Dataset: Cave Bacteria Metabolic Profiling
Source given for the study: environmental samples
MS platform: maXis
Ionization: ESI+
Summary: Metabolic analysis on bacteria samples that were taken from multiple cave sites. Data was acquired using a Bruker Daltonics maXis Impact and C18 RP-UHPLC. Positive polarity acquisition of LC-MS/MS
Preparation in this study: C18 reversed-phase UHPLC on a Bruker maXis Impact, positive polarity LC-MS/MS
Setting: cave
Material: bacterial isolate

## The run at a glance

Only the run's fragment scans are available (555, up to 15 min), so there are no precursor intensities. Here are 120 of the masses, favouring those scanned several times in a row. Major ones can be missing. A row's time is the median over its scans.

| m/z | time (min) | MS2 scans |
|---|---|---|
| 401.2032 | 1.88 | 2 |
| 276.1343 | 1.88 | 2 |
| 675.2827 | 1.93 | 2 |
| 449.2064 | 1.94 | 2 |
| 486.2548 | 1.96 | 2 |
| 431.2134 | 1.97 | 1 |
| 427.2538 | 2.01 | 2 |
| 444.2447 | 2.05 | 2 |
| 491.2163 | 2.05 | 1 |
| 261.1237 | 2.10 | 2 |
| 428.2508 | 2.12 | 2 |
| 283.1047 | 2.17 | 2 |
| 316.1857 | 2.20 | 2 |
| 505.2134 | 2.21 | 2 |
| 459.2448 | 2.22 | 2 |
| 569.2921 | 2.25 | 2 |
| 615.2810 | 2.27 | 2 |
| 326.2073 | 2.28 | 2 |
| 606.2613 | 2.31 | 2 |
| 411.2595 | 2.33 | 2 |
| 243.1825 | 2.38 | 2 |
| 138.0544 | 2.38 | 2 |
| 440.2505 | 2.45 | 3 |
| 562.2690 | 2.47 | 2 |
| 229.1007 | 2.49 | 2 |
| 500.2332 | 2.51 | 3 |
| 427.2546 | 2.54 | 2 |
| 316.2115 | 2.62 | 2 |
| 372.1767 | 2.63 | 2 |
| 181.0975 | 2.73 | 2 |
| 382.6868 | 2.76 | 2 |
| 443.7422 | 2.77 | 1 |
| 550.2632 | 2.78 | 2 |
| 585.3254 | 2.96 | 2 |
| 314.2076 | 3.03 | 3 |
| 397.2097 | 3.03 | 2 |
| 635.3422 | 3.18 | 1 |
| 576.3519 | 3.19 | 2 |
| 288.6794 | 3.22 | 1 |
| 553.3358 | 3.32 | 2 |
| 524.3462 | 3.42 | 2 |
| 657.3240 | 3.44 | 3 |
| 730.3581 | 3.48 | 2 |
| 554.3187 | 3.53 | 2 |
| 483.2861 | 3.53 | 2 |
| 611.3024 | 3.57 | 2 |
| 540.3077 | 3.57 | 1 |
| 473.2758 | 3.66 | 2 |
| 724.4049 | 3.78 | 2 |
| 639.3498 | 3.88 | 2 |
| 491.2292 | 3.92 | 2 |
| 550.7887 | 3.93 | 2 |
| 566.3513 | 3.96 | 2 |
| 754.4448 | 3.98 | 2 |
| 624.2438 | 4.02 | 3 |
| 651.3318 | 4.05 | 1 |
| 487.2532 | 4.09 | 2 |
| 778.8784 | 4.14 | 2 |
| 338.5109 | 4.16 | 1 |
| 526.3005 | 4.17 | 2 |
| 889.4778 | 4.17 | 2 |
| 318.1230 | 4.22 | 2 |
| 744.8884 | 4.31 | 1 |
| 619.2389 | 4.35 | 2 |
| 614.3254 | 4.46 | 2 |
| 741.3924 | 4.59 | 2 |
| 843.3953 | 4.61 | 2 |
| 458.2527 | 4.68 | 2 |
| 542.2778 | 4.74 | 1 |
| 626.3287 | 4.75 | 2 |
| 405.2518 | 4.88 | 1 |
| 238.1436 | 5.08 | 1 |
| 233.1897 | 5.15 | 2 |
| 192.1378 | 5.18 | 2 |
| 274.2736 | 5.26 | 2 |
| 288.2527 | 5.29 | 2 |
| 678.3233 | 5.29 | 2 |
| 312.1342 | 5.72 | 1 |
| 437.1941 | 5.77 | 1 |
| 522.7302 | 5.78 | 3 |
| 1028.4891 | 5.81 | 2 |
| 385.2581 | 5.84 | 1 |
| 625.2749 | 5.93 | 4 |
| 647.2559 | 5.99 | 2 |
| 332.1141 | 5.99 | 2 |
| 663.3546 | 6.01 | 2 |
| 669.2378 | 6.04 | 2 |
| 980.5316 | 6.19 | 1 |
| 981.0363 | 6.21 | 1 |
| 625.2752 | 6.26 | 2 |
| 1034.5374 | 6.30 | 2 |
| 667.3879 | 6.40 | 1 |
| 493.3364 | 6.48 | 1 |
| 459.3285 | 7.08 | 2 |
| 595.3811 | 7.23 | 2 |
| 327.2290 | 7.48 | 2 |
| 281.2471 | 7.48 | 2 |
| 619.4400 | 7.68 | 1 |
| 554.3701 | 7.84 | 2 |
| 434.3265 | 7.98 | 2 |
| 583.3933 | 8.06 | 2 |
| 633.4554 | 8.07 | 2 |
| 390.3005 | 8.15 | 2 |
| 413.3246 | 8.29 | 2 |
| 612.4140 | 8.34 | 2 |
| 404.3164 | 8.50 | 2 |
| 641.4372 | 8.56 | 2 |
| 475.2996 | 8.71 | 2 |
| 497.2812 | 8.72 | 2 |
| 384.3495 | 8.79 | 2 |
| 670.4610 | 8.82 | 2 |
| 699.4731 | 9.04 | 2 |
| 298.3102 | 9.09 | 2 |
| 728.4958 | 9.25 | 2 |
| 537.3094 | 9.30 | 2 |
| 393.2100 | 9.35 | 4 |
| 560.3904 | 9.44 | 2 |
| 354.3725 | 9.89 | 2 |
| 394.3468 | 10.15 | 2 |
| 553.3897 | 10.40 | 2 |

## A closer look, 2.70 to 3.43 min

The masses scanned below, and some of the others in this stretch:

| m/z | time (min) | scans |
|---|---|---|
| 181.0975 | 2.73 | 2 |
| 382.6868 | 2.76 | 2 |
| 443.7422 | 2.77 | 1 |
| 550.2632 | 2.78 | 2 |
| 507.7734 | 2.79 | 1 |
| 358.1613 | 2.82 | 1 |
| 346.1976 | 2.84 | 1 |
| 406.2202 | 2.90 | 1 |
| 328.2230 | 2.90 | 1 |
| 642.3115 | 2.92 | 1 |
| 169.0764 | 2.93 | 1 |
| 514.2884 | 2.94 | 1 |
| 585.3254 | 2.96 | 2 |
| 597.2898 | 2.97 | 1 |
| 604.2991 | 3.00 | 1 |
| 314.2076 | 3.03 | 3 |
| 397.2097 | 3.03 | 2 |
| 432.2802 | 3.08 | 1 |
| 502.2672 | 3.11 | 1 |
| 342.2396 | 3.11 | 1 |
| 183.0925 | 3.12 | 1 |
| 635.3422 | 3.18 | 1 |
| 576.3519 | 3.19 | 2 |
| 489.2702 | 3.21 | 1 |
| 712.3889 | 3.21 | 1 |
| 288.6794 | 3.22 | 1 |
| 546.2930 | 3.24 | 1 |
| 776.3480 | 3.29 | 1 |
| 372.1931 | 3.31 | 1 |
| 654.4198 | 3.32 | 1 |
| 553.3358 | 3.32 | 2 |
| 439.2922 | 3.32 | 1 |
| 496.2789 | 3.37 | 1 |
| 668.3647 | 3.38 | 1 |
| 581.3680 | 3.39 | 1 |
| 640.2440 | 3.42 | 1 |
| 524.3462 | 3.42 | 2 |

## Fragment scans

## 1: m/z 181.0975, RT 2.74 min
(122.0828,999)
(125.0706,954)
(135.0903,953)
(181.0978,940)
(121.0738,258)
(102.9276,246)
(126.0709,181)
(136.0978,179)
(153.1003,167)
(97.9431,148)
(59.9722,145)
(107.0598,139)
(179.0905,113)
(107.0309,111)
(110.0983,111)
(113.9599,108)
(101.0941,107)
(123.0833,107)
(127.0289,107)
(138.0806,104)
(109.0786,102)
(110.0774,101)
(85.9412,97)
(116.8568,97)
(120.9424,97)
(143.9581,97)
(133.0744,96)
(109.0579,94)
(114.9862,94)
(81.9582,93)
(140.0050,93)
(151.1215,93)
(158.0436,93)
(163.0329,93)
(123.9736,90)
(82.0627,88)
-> Ion formula probably C9H13N2O2+. Confidence 0.84.
Peaks: m/z 107.0598 C6H7N2+ (C3H6O2 lost); m/z 110.0983 C7H12N+ (C2HNO2 lost); m/z 125.0706 C6H9N2O+ (C3H4O lost); m/z 133.0744 C8H9N2+ (CH4O2 lost); m/z 135.0903 C8H11N2+ (CH2O2 lost)

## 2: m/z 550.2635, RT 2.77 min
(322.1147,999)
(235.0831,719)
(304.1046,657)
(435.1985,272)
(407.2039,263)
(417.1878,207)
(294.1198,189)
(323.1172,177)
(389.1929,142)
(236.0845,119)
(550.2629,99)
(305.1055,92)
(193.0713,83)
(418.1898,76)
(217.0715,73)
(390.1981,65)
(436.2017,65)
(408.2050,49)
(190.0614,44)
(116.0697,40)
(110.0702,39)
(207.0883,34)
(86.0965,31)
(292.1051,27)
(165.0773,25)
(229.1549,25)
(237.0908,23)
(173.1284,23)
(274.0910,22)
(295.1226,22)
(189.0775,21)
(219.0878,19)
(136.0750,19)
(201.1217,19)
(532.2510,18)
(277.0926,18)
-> Likely formula C24H35N7O8 ([M+H]+, ion C24H36N7O8+). A better scan would help confirm this. Confidence 0.80.
Peaks: m/z 190.0614 C9H8N3O2+; m/z 550.2629 C24H36N7O8+ precursor

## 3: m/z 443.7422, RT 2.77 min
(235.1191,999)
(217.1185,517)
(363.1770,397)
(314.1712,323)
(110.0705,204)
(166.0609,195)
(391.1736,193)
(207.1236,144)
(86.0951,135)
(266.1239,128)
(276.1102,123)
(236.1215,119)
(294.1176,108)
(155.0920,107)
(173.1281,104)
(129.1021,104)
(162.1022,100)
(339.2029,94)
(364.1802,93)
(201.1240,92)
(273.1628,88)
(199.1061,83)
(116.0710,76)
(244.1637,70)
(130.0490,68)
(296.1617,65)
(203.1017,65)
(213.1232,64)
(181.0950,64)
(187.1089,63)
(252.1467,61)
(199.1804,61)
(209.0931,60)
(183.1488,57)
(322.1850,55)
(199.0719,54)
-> By mass alone: 116.0710 C5H10NO2+, 86.0951 C5H12N+.

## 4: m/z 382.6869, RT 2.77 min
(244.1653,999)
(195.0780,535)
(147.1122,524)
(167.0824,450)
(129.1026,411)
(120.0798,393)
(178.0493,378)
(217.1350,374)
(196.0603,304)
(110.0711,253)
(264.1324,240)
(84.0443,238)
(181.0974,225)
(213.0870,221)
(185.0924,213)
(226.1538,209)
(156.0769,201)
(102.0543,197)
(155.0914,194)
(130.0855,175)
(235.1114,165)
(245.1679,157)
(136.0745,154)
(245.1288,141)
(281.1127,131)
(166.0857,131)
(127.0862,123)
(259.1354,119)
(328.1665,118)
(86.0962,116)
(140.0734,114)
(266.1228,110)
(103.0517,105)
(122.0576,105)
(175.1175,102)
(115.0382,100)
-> By mass alone: 102.0543 C4H8NO2+, 86.0962 C5H12N+.

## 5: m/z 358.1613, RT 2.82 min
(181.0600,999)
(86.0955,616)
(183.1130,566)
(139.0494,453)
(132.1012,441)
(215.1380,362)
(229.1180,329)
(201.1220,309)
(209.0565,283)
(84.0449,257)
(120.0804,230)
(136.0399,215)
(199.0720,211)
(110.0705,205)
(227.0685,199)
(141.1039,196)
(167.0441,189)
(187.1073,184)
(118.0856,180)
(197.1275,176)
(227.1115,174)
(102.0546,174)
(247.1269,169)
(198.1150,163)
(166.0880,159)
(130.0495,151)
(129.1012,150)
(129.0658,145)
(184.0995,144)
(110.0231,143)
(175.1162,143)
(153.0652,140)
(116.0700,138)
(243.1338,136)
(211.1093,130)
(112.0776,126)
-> Ion formula probably C15H24N3O7+. Confidence 0.76.
Peaks: m/z 84.0449 C4H6NO+; m/z 86.0955 C5H12N+; m/z 102.0546 C4H8NO2+; m/z 110.0231 C5H4NO2+; m/z 110.0705 C5H8N3+; m/z 112.0776 C6H10NO+; m/z 116.0700 C5H10NO2+; m/z 118.0856 C5H12NO2+; m/z 120.0804 C8H10N+; m/z 129.0658 C5H9N2O2+; m/z 129.1012 C6H13N2O+; m/z 130.0495 C5H8NO3+; m/z 132.1012 C6H14NO2+; m/z 136.0399 C7H6NO2+; m/z 139.0494 C6H7N2O2+; m/z 141.1039 C7H13N2O+; m/z 153.0652 C7H9N2O2+; m/z 166.0880 C9H12NO2+; m/z 167.0441 C7H7N2O3+; m/z 181.0600 C8H9N2O3+; m/z 183.1130 C9H15N2O2+; m/z 187.1073 C8H15N2O3+; m/z 197.1275 C10H17N2O2+; m/z 199.0720 C8H11N2O4+; m/z 201.1220 C9H17N2O3+; m/z 209.0565 C9H9N2O4+; m/z 211.1093 C10H15N2O3+; m/z 215.1380 C10H19N2O3+; m/z 227.1115 C8H19O7+; m/z 229.1180 C10H17N2O4+; m/z 243.1338 C11H19N2O4+; m/z 247.1269 C10H19N2O5+

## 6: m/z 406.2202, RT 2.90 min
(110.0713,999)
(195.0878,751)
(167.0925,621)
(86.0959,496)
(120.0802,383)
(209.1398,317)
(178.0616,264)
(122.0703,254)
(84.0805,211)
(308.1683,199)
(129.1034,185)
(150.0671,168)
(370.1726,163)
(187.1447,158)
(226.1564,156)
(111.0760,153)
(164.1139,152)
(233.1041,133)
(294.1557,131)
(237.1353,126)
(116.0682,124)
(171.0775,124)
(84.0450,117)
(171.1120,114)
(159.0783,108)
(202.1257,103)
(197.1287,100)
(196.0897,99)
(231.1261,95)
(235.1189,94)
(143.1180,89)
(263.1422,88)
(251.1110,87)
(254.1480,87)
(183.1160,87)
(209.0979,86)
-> Precursor loses C6H12O6 to 226.1564. By mass alone: 86.0959 C5H12N+, 84.0805 C5H10N+, 84.0450 C4H6NO+.

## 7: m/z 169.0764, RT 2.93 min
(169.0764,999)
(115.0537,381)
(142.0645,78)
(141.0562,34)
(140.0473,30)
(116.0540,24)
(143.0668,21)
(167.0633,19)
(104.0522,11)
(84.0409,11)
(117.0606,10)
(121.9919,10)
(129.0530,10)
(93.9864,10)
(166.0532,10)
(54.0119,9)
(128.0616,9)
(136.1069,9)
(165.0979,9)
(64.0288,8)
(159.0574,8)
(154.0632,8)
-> Likely formula C11H8N2 ([M+H]+, ion C11H9N2+). A better scan would help confirm this. Confidence 0.84.
Peaks: m/z 115.0537 C9H7+ (C2H2N2 lost); m/z 142.0645 C10H8N+ (HCN lost); m/z 169.0764 C11H9N2+ precursor

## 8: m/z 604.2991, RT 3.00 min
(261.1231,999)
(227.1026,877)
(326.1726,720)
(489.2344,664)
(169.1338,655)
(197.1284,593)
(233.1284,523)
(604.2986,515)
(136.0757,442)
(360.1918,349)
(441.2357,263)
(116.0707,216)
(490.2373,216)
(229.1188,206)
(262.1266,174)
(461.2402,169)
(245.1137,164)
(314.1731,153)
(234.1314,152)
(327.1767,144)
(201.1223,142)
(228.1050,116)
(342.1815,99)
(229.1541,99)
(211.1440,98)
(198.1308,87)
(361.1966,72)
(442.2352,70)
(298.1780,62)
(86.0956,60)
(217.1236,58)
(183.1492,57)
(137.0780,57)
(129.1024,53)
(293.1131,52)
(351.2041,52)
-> Likely beta-casochemotide-1, CC(C)C(NC(=O)C1CCCN1C(=O)C(N)Cc1ccc(O)cc1)C(=O)NC(CCC(=O)O)C(=O)N1CCCC1C(=O)O or a close isomer (C29H41N5O9, [M+H]+). Confidence 0.73.
Peaks: m/z 86.0956 C5H12N+; m/z 116.0707 C5H10NO2+; m/z 129.1024 C6H13N2O+; m/z 136.0757 C8H10NO+; m/z 169.1338 C9H17N2O+; m/z 183.1492 C10H19N2O+; m/z 197.1284 C10H17N2O2+; m/z 201.1223 C9H17N2O3+; m/z 211.1440 C11H19N2O2+; m/z 217.1236 C14H17O2+; m/z 227.1026 C10H15N2O4+; m/z 229.1188 C10H17N2O4+; m/z 229.1541 C11H21N2O3+; m/z 233.1284 C13H17N2O2+; m/z 245.1137 C10H17N2O5+; m/z 261.1231 C14H17N2O3+; m/z 293.1131 C14H17N2O5+; m/z 489.2344 C24H33N4O7+; m/z 604.2986 C29H42N5O9+ precursor

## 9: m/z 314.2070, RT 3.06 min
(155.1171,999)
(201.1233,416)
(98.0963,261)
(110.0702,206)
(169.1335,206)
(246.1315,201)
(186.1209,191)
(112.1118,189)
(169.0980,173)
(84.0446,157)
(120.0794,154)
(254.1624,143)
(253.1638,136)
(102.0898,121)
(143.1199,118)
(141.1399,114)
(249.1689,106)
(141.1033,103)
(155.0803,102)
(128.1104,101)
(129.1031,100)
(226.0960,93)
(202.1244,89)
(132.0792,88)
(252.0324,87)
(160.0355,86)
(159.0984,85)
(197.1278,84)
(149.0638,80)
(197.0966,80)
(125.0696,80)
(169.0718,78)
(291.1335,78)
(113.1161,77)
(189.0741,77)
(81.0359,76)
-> Composition C15H28N3O4+; not identified further. Confidence 0.97. Likely class: Carboxylic acids and derivatives. A better scan would help confirm this.
Peaks: m/z 84.0446 C4H6NO+; m/z 98.0963 C6H12N+; m/z 102.0898 C5H12NO+; m/z 110.0702 C5H8N3+; m/z 112.1118 C7H14N+; m/z 120.0794 C8H10N+; m/z 125.0696 C6H9N2O+; m/z 129.1031 C6H13N2O+; m/z 132.0792 C9H10N+; m/z 141.1033 C7H13N2O+; m/z 141.1399 C8H17N2+; m/z 155.0803 C7H11N2O2+; m/z 155.1171 C8H15N2O+; m/z 160.0355 C4H6N3O4+; m/z 169.0980 C8H13N2O2+; m/z 169.1335 C9H17N2O+; m/z 197.1278 C10H17N2O2+; m/z 201.1233 C9H17N2O3+

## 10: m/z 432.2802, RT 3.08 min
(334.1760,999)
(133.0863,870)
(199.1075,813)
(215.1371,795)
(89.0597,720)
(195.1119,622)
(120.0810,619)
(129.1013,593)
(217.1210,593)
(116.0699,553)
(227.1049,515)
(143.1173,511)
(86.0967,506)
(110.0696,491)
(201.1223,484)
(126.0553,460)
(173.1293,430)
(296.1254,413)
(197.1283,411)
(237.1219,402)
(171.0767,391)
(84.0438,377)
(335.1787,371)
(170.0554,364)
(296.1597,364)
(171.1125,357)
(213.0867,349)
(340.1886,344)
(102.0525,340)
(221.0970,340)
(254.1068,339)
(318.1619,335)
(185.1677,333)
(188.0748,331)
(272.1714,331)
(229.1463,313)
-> Composition C18H42NO10+; not identified further. A better scan would help confirm this. Much of the strong signal is not assigned to this ion.

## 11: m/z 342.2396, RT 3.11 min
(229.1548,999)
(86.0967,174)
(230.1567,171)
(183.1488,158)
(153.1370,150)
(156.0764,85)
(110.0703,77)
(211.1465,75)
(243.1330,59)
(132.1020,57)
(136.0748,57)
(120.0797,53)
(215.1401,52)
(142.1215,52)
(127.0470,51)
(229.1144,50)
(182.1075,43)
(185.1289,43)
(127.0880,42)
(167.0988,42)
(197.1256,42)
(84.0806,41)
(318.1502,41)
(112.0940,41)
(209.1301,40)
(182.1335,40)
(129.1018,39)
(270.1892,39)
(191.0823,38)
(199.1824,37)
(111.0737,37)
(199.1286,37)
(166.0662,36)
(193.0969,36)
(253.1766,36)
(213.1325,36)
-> [M+H]+ of C17H31N3O4; a weak lead is diprotin A, CCC(C)C(N)C(=O)N1CCCC1C(=O)NC(C(=O)O)C(C)CC or something close to it. Confidence 0.54.
Peaks: m/z 84.0806 C5H10N+; m/z 86.0967 C5H12N+; m/z 110.0703 C5H8N3+; m/z 120.0797 C8H10N+; m/z 127.0880 C6H11N2O+; m/z 132.1020 C6H14NO2+; m/z 136.0748 C8H10NO+; m/z 142.1215 C8H16NO+; m/z 153.1370 C9H17N2+; m/z 156.0764 C6H10N3O2+; m/z 183.1488 C10H19N2O+; m/z 185.1289 C9H17N2O2+; m/z 209.1301 C11H17N2O2+; m/z 215.1401 C10H19N2O3+; m/z 229.1548 C11H21N2O3+; m/z 243.1330 C11H19N2O4+ (C6H13N lost)
Ranked candidates for C17H31N3O4 [M+H]+: diprotin A, CCC(C)C(N)C(=O)N1CCCC1C(=O)NC(C(=O)O)C(C)CC: 0.15; none of these: 0.85

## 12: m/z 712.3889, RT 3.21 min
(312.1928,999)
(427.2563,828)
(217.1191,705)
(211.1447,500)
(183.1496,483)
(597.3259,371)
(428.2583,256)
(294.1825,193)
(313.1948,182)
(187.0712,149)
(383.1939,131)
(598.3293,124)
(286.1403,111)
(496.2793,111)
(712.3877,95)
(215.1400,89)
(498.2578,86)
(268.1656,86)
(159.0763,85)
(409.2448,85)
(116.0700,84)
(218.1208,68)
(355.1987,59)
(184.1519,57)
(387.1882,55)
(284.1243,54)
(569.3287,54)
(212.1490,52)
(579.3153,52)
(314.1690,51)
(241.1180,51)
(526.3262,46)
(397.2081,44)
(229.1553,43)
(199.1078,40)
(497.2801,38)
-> Ion formula probably C32H54N7O11+. Confidence 0.59.
Peaks: m/z 116.0700 C5H10NO2+; m/z 159.0763 C6H11N2O3+; m/z 183.1496 C10H19N2O+; m/z 199.1078 C9H15N2O3+; m/z 211.1447 C11H19N2O2+; m/z 215.1400 C10H19N2O3+; m/z 229.1553 C11H21N2O3+; m/z 268.1656 C13H22N3O3+; m/z 712.3877 C32H54N7O11+ precursor

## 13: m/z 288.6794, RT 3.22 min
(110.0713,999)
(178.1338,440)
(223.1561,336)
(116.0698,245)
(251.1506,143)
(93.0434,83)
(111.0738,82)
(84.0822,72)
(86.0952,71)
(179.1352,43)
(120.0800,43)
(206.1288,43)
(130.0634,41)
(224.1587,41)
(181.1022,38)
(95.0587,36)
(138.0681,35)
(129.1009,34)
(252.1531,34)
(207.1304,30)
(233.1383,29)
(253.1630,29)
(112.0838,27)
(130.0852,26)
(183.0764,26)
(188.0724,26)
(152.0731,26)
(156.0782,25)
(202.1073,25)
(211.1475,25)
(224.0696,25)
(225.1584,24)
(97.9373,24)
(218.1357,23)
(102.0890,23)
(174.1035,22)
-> By mass alone: 86.0952 C5H12N+, 84.0822 C5H10N+.

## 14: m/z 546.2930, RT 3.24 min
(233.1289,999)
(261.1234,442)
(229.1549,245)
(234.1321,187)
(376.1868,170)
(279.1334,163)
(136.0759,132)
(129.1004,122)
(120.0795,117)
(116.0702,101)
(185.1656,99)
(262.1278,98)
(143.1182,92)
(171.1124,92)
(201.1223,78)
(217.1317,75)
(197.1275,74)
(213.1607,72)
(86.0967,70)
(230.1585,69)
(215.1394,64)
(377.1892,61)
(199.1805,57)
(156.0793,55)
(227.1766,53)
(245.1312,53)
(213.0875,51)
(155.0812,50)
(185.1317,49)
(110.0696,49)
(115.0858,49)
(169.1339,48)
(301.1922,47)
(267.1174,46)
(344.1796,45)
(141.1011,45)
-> [M+H]+ of C27H39N5O7; a weak lead is CC(N)C(=O)NC(C(=O)N1CCCC1C(=O)NC(Cc1ccc(O)cc1)C(=O)N1CCCC1C(=O)O)C(C)C or something close to it. Confidence 0.59.
Peaks: m/z 86.0967 C5H12N+; m/z 110.0696 C5H8N3+; m/z 115.0858 C5H11N2O+; m/z 116.0702 C5H10NO2+; m/z 120.0795 C8H10N+; m/z 136.0759 C8H10NO+; m/z 143.1182 C7H15N2O+; m/z 155.0812 C7H11N2O2+; m/z 156.0793 C11H10N+; m/z 169.1339 C9H17N2O+; m/z 171.1124 C8H15N2O2+; m/z 185.1317 C14H17+; m/z 185.1656 C10H21N2O+; m/z 197.1275 C10H17N2O2+; m/z 199.1805 C11H23N2O+; m/z 201.1223 C9H17N2O3+; m/z 213.0875 C9H13N2O4+; m/z 213.1607 C11H21N2O2+; m/z 215.1394 C10H19N2O3+; m/z 227.1766 C12H23N2O2+; m/z 229.1549 C11H21N2O3+; m/z 233.1289 C13H17N2O2+; m/z 261.1234 C14H17N2O3+; m/z 344.1796 C15H26N3O6+

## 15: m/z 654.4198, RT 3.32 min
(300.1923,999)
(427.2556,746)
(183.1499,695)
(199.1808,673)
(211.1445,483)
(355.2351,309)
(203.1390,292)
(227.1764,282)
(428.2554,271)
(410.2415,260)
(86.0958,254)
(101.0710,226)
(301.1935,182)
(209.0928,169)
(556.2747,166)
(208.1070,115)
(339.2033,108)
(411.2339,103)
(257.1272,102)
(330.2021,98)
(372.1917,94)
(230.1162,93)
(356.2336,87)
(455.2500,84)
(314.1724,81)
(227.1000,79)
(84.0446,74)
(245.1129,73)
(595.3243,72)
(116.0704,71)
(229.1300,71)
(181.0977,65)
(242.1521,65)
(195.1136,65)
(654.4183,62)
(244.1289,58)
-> Ion formula probably C28H62NO15+. The selected precursor is its M+2 isotope peak.

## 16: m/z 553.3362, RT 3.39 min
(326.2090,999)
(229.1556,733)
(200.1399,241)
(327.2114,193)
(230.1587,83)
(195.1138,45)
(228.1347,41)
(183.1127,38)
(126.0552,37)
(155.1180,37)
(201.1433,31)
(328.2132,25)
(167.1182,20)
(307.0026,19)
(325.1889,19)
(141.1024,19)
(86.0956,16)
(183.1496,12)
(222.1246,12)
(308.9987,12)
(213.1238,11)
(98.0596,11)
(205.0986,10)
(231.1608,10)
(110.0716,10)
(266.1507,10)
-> [M+H]+ of C26H44N6O7; a weak lead is CCC(C)C(NC(=O)C(N)CC(N)=O)C(=O)N1CCCC1C(=O)N1CCCC1C(=O)NC(CC(C)C)C(=O)O or something close to it. Confidence 0.52. Likely class: Polypeptides. A better scan would help confirm this.
Peaks: m/z 195.1138 C10H15N2O2+; m/z 200.1399 C9H18N3O2+; m/z 228.1347 C10H18N3O3+; m/z 229.1556 C11H21N2O3+

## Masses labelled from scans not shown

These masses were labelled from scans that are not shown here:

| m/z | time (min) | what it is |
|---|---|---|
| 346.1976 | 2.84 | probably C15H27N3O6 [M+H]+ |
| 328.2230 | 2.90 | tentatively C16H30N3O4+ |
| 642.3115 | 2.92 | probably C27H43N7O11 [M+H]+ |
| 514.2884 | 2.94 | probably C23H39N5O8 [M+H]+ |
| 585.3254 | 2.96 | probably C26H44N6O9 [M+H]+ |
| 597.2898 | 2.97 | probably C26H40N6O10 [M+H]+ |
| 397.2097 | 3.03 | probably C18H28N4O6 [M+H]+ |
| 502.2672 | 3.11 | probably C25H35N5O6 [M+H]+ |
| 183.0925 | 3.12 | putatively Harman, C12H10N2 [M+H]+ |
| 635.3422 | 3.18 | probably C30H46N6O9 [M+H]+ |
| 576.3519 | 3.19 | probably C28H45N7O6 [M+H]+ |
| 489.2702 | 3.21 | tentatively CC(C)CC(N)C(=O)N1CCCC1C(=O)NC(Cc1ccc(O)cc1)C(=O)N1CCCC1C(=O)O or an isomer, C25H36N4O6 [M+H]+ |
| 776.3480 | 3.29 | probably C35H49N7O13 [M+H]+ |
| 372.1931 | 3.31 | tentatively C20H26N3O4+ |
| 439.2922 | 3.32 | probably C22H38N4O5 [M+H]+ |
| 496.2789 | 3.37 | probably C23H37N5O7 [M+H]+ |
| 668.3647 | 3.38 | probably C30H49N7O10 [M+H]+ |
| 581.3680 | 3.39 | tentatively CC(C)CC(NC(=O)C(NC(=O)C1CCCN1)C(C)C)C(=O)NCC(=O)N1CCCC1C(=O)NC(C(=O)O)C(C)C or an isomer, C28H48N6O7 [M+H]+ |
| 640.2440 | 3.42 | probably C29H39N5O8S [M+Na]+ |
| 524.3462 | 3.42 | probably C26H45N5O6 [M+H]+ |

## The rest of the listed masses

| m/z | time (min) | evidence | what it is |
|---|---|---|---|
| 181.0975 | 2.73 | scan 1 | tentatively C9H13N2O2+ |
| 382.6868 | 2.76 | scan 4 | unknown |
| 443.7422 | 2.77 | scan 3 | unknown |
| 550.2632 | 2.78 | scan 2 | probably C24H35N7O8 [M+H]+ |
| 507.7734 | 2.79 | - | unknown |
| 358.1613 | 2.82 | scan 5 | tentatively C15H24N3O7+ |
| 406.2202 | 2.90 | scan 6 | unknown |
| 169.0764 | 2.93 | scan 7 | probably C11H8N2 [M+H]+ |
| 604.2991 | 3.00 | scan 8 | likely beta-casochemotide-1 or an isomer, C29H41N5O9 [M+H]+ |
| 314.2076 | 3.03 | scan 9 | probably C15H28N3O4+ |
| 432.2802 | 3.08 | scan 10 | probably C18H42NO10+ (the spectrum may be mixed) |
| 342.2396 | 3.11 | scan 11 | tentatively diprotin A or an isomer, C17H31N3O4 [M+H]+ |
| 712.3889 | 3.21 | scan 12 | tentatively C32H54N7O11+ |
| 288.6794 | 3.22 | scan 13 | unknown |
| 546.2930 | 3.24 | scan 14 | tentatively CC(N)C(=O)NC(C(=O)N1CCCC1C(=O)NC(Cc1ccc(O)cc1)C(=O)N1CCCC1C(=O)O)C(C)C or an isomer, C27H39N5O7 [M+H]+ |
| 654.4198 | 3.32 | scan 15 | perhaps an isotope peak of C28H62NO15+ |
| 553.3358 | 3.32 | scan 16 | tentatively CCC(C)C(NC(=O)C(N)CC(N)=O)C(=O)N1CCCC1C(=O)N1CCCC1C(=O)NC(CC(C)C)C(=O)O or an isomer, C26H44N6O7 [M+H]+ |